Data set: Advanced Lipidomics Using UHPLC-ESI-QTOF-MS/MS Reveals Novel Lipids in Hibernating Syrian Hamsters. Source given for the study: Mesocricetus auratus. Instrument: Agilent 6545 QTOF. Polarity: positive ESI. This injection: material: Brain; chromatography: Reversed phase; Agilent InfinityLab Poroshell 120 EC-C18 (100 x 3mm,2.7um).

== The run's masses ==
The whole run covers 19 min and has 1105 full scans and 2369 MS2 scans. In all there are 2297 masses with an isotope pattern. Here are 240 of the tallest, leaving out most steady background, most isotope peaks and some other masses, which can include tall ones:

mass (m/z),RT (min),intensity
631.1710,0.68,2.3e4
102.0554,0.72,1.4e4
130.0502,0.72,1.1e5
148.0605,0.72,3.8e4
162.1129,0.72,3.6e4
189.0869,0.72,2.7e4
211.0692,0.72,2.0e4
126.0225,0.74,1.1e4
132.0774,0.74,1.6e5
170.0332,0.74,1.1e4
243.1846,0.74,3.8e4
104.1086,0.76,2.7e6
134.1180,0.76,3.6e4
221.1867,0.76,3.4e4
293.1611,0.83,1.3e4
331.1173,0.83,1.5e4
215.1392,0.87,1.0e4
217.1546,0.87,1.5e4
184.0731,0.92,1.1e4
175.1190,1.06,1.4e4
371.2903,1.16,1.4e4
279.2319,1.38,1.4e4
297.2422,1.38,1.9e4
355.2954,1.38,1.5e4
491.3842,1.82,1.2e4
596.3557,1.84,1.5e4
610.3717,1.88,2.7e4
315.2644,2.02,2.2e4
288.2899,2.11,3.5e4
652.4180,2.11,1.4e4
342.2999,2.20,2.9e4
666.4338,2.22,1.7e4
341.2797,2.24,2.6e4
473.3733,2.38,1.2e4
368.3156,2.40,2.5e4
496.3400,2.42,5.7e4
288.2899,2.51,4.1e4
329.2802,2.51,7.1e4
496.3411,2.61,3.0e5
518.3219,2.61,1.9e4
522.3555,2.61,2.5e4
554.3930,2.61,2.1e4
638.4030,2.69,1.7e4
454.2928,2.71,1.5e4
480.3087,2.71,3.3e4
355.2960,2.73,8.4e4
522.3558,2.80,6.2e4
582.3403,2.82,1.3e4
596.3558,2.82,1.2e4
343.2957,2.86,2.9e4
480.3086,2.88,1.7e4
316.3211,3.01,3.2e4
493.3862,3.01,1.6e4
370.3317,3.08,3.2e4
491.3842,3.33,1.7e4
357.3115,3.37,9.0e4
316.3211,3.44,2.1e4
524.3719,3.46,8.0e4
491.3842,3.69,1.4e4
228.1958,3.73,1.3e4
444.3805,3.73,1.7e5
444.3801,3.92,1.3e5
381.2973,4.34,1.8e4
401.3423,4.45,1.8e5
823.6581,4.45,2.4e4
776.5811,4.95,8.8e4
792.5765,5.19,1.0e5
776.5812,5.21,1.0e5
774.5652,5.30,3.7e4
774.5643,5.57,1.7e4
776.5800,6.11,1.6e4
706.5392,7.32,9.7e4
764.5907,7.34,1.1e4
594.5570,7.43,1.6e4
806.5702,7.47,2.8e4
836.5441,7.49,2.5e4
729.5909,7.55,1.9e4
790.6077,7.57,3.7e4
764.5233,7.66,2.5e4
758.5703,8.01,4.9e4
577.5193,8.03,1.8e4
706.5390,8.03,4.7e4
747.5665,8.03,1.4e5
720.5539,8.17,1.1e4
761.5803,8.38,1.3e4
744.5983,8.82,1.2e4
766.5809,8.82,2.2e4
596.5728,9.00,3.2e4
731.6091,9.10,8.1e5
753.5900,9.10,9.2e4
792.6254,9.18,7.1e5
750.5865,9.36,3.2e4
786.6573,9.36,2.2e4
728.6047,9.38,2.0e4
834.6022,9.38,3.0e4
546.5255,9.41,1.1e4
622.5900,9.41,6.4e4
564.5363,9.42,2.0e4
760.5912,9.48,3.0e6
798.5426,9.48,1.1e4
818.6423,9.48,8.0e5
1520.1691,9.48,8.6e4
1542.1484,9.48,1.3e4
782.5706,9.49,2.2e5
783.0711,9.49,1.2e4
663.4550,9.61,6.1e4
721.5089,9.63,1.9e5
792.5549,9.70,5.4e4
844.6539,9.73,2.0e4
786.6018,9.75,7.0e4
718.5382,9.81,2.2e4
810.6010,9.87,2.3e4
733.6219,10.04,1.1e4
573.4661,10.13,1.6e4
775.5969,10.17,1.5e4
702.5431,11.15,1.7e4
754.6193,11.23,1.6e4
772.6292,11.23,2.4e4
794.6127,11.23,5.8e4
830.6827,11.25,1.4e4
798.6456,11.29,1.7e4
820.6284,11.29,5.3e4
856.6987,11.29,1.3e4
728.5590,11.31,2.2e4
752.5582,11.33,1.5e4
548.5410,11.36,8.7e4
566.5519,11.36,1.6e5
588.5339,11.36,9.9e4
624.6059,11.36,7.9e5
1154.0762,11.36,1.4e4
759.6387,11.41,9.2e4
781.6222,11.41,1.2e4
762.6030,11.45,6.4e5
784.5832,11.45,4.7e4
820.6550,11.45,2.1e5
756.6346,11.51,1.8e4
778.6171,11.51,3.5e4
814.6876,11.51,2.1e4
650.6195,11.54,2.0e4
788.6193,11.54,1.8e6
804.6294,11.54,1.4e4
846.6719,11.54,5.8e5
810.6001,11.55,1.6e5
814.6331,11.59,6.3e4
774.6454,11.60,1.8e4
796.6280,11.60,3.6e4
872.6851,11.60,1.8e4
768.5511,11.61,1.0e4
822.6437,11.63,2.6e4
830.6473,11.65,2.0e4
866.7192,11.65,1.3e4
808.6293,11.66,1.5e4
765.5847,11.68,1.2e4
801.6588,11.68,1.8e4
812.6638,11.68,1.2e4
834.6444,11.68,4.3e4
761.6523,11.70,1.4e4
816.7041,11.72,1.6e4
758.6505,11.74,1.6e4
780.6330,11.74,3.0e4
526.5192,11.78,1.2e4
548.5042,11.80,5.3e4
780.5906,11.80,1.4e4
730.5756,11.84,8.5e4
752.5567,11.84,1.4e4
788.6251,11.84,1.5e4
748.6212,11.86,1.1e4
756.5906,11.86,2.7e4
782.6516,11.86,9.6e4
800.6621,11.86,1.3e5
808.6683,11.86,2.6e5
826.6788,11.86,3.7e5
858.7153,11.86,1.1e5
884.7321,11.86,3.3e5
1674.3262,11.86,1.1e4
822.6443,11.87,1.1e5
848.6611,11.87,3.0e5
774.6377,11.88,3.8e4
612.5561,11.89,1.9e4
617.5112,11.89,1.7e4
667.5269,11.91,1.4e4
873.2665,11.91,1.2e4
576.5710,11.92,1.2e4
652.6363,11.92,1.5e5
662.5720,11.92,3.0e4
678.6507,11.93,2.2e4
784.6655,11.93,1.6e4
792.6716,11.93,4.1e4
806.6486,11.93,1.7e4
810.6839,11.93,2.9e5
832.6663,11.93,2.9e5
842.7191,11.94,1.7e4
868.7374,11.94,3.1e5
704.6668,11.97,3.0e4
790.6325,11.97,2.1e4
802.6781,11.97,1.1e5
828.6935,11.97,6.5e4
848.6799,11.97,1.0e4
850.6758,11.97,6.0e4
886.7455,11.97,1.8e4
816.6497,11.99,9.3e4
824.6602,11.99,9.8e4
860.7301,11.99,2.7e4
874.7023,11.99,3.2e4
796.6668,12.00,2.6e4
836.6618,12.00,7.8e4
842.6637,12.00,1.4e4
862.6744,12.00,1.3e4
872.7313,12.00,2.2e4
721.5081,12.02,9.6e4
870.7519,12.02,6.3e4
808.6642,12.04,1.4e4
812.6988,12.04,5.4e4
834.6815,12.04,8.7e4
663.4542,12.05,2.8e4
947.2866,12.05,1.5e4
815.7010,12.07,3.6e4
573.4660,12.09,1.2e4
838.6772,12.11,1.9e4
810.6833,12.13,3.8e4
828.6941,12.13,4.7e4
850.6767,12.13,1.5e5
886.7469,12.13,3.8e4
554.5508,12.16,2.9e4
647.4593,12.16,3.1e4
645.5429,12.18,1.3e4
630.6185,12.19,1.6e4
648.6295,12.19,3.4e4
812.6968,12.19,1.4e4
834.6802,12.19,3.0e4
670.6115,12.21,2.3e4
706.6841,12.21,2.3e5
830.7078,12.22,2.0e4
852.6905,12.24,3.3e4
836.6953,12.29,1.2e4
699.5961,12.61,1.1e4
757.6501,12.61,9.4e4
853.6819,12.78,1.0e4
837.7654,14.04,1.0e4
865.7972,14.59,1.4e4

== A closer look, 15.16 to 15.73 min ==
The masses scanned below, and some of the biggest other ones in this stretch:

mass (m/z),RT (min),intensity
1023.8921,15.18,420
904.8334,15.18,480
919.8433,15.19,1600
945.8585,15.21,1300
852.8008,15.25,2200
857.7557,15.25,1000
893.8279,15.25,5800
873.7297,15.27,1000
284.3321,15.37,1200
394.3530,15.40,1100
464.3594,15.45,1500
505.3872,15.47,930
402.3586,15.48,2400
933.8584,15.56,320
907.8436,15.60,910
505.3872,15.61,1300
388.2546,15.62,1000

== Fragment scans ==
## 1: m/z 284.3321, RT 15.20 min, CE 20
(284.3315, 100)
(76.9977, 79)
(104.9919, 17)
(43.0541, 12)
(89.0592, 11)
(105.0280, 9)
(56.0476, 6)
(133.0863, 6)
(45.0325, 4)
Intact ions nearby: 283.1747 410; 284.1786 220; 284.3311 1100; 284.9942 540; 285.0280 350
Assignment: Fragments with one fitting formula: 43.0541 C3H7+. Formula: undetermined. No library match.

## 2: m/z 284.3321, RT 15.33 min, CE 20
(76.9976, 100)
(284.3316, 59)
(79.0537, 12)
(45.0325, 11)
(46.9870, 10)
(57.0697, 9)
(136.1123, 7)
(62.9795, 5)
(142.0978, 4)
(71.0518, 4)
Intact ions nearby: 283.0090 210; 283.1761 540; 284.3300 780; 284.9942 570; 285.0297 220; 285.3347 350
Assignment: Ion formula probably C19H42N+. This scan alone may not settle the call. Some main peaks are unassigned, so the spectrum may be mixed. The spectrum may be mixed.

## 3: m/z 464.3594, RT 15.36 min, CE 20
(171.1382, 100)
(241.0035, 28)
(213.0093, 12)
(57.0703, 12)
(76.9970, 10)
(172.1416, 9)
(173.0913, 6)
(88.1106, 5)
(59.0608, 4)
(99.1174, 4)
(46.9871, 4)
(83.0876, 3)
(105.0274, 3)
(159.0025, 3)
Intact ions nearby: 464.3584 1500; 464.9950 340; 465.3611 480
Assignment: Tentatively Tetraethylene glycol di(2-ethylhexanoate), CCCCC(CC)C(=O)OCCOCCOCCOCCOC(=O)C(CC)CCCC (C24H46O7, [M+NH4]+). Estimated probability 0.65.
Peaks:
171.1382 C10H19O2+
57.0703 C4H9+
Candidates for C24H46O7 [M+NH4]+, with the chance of each:
65% Tetraethylene glycol di(2-ethylhexanoate), CCCCC(CC)C(=O)OCCOCCOCCOCCOC(=O)C(CC)CCCC
4% 2-[2-[2-(2-octanoyloxyethoxy)ethoxy]ethoxy]ethyl octanoate, CCCCCCCC(=O)OCCOCCOCCOCCOC(=O)CCCCCCC
3% CCCCCCCC(=O)OCCOCCOCCOCCOC(=O)C(CC)CCCC
28% other

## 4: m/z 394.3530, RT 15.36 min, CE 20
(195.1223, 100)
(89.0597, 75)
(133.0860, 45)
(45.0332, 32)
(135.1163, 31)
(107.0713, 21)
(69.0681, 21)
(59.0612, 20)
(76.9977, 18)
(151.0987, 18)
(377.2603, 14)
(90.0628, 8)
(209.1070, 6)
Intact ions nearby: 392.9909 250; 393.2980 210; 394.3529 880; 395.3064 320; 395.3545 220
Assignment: Likely formula C21H44O5 ([M+NH4]+, ion C21H48NO5+). Estimated probability 0.90. Class: Organooxygen compounds.
Peaks:
195.1223 C8H19O5+
135.1163 C10H15+
45.0332 C2H5O+
Candidates for C21H44O5 [M+NH4]+, with the chance of each:
16% 2-[2-[2-(2-tridecoxyethoxy)ethoxy]ethoxy]ethanol, CCCCCCCCCCCCCOCCOCCOCCOCCO
3% CCCCCCCCCCCC(C)OCCOCCOCCOCCO (in silico)
81% other

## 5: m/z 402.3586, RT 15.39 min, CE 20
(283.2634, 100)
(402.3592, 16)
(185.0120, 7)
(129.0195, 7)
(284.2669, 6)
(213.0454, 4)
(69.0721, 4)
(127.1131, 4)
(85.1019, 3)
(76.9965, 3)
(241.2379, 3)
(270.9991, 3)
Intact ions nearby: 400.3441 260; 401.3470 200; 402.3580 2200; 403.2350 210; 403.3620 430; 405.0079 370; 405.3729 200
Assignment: Tentatively 2-hexadecanoyloxyethyl-bis(2-hydroxyethyl)-methylazanium, CCCCCCCCCCCCCCCC(=O)OCC[N+](C)(CCO)CCO or a related isomer (C23H48NO4, [M]+). This scan alone may not settle the call. Estimated probability 0.64.
Peaks:
402.3592 C23H48NO4+ (precursor)
283.2634 C18H35O2+

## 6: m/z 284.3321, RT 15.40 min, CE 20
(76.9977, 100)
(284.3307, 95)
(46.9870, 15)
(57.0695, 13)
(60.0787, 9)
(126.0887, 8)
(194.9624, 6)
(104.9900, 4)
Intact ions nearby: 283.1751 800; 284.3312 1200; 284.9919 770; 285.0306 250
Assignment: Ion formula probably C19H42N+. This scan alone may not settle the call. Some main peaks are unassigned, so the spectrum may be mixed.

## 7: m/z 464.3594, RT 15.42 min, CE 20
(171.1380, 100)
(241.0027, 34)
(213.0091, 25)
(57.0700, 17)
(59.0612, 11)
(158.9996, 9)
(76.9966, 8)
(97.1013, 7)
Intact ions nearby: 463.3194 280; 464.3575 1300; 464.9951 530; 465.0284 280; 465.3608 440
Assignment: Tentatively Tetraethylene glycol di(2-ethylhexanoate), CCCCC(CC)C(=O)OCCOCCOCCOCCOC(=O)C(CC)CCCC (C24H46O7, [M+NH4]+). Estimated probability 0.67.
Peaks:
171.1380 C10H19O2+
97.1013 C7H13+
57.0700 C4H9+
Candidates for C24H46O7 [M+NH4]+, with the chance of each:
67% Tetraethylene glycol di(2-ethylhexanoate), CCCCC(CC)C(=O)OCCOCCOCCOCCOC(=O)C(CC)CCCC
4% 2-[2-[2-(2-octanoyloxyethoxy)ethoxy]ethoxy]ethyl octanoate, CCCCCCCC(=O)OCCOCCOCCOCCOC(=O)CCCCCCC
3% CCCCCCCC(=O)OCCOCCOCCOCCOC(=O)C(CC)CCCC
26% other

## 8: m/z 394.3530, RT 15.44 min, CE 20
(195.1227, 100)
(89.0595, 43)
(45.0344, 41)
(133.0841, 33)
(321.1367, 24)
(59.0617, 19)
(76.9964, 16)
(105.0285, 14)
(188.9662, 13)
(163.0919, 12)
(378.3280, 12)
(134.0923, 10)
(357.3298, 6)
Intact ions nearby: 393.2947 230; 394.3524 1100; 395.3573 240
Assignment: Likely formula C21H44O5 ([M+NH4]+, ion C21H48NO5+). Estimated probability 0.89. Class: Organooxygen compounds. This scan alone may not settle the call.
Peaks:
195.1227 C8H19O5+
45.0344 C2H5O+
Candidates for C21H44O5 [M+NH4]+, with the chance of each:
14% 2-[2-[2-(2-tridecoxyethoxy)ethoxy]ethoxy]ethanol, CCCCCCCCCCCCCOCCOCCOCCOCCO
3% CCCCCCCCCCCC(C)OCCOCCOCCOCCO (in silico)
83% other

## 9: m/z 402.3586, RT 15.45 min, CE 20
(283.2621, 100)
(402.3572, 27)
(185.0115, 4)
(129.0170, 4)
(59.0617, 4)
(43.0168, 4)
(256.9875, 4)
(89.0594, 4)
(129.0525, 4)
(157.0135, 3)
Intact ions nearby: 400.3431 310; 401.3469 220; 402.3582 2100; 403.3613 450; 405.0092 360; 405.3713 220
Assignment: Tentatively 2-hexadecanoyloxyethyl-bis(2-hydroxyethyl)-methylazanium, CCCCCCCCCCCCCCCC(=O)OCC[N+](C)(CCO)CCO or a related isomer (C23H48NO4, [M]+). This scan alone may not settle the call. Estimated probability 0.64.
Peaks:
402.3572 C23H48NO4+ (precursor)
283.2621 C18H35O2+

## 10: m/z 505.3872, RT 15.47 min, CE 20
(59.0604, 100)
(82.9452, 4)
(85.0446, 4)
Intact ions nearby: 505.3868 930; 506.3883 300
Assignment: Ion formula probably C26H53N2O7+. This ion alone may not settle the call. Estimated probability 0.58.
Peaks:
59.0604 C2H7N2+

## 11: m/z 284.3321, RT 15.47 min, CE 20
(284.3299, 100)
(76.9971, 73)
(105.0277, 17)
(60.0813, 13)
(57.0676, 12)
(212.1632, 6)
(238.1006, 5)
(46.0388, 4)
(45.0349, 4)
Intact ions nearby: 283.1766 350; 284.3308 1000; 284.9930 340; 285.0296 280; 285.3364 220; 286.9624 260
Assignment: Ion formula probably C19H42N+.

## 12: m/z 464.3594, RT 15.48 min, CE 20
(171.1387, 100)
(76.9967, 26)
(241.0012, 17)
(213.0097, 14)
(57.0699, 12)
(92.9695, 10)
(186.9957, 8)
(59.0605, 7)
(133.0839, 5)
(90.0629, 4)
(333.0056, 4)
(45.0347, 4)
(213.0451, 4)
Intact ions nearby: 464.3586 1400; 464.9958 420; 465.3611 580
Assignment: Ion formula probably C24H50NO7+. This spectrum alone may not be enough to confirm it. Estimated probability 0.81.
Peaks:
171.1387 C10H19O2+
57.0699 C4H9+
Candidates for C24H46O7 [M+NH4]+, with the chance of each:
48% Tetraethylene glycol di(2-ethylhexanoate), CCCCC(CC)C(=O)OCCOCCOCCOCCOC(=O)C(CC)CCCC
3% 2-[2-[2-(2-octanoyloxyethoxy)ethoxy]ethoxy]ethyl octanoate, CCCCCCCC(=O)OCCOCCOCCOCCOC(=O)CCCCCCC
49% other

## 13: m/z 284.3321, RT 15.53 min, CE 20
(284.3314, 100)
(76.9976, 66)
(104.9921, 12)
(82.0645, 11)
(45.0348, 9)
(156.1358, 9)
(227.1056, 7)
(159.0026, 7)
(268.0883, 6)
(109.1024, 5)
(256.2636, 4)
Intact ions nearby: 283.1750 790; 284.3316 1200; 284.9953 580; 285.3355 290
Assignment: Ion formula probably C19H42N+. This scan alone may not settle the call.

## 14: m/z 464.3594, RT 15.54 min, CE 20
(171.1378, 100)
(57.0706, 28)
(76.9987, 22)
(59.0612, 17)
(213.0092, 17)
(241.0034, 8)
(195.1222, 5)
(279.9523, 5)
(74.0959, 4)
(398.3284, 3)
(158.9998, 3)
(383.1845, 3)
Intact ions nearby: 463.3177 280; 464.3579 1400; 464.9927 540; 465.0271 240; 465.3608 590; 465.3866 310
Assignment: Tentatively Tetraethylene glycol di(2-ethylhexanoate), CCCCC(CC)C(=O)OCCOCCOCCOCCOC(=O)C(CC)CCCC (C24H46O7, [M+NH4]+). Estimated probability 0.66.
Peaks:
195.1222 C8H19O5+
171.1378 C10H19O2+
57.0706 C4H9+
Candidates for C24H46O7 [M+NH4]+, with the chance of each:
66% Tetraethylene glycol di(2-ethylhexanoate), CCCCC(CC)C(=O)OCCOCCOCCOCCOC(=O)C(CC)CCCC
4% 2-[2-[2-(2-octanoyloxyethoxy)ethoxy]ethoxy]ethyl octanoate, CCCCCCCC(=O)OCCOCCOCCOCCOC(=O)CCCCCCC
3% CCCCCCCC(=O)OCCOCCOCCOCCOC(=O)C(CC)CCCC
27% other

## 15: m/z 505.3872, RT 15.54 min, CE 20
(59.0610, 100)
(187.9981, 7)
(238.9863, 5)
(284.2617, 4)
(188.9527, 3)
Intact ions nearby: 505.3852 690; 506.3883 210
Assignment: Ion formula probably C26H53N2O7+. This ion alone may not settle the call. Estimated probability 0.55.
Peaks:
59.0610 C2H7N2+

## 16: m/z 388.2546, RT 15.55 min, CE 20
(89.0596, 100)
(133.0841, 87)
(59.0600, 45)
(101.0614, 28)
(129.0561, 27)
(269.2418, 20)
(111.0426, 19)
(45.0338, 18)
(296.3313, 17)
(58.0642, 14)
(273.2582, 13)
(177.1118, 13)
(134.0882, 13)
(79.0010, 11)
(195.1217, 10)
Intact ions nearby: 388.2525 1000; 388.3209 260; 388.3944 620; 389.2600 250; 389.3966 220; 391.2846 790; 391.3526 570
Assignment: Ion formula probably C16H38NO9+. This spectrum alone may not be enough to confirm it.

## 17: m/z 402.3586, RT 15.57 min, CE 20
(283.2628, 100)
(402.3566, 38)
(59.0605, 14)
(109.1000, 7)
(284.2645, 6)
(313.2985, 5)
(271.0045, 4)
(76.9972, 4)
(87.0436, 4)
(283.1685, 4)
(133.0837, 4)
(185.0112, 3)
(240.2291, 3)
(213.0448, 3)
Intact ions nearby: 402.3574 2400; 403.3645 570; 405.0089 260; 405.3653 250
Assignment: Tentative formulas, best first: C23H48NO4+ 0.64. Under C23H48NO4+: assigned ions: 283.2628 C18H35O2+, 87.0436 C4H7O2+. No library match.

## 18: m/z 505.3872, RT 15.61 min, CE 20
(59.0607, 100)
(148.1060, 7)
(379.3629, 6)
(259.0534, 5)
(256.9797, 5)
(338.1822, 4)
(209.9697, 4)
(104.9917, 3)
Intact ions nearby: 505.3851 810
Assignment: Ion formula probably C26H53N2O7+. This ion alone may not settle the call. Estimated probability 0.76.
Peaks:
59.0607 C2H7N2+

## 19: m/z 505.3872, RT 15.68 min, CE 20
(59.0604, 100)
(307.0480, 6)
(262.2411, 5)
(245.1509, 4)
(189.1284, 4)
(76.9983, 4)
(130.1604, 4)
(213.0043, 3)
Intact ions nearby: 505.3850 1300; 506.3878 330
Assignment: Ion formula probably C26H53N2O7+. This ion alone may not settle the call. Estimated probability 0.64.
Peaks:
59.0604 C2H7N2+

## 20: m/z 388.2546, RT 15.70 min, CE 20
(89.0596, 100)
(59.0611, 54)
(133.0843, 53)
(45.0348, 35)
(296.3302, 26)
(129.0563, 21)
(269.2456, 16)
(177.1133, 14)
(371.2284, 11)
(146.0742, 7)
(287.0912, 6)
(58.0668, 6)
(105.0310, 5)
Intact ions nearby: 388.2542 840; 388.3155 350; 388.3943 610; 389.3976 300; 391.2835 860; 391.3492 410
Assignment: Ion formula probably C16H38NO9+. This spectrum alone may not be enough to confirm it. The spectrum may be mixed.

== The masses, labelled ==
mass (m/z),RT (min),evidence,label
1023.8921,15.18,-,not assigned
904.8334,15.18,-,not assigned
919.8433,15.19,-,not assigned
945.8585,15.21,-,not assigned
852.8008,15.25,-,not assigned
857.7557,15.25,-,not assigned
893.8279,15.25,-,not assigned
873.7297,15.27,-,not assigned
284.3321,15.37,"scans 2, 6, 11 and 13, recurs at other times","tentatively C19H42N+ (the spectrum may be mixed) (perhaps background, or a peak's tail)"
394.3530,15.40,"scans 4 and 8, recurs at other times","probably C21H44O5 [M+NH4]+ (perhaps background, or a peak's tail)"
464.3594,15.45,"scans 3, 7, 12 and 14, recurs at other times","tentatively Tetraethylene glycol di(2-ethylhexanoate), C24H46O7 [M+NH4]+, usually a lab contaminant (perhaps background, or a peak's tail)"
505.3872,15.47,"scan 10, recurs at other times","tentatively C26H53N2O7+ (perhaps background, or a peak's tail)"
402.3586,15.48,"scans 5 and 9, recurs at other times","tentatively 2-hexadecanoyloxyethyl-bis(2-hydroxyethyl)-methylazanium or an isomer, C23H48NO4 [M]+, usually a lab contaminant (perhaps background, or a peak's tail)"
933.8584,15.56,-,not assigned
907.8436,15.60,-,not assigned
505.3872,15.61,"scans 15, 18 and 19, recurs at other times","tentatively C26H53N2O7+ (perhaps background, or a peak's tail)"
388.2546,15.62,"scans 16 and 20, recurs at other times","tentatively C16H38NO9+ (perhaps background, or a peak's tail)"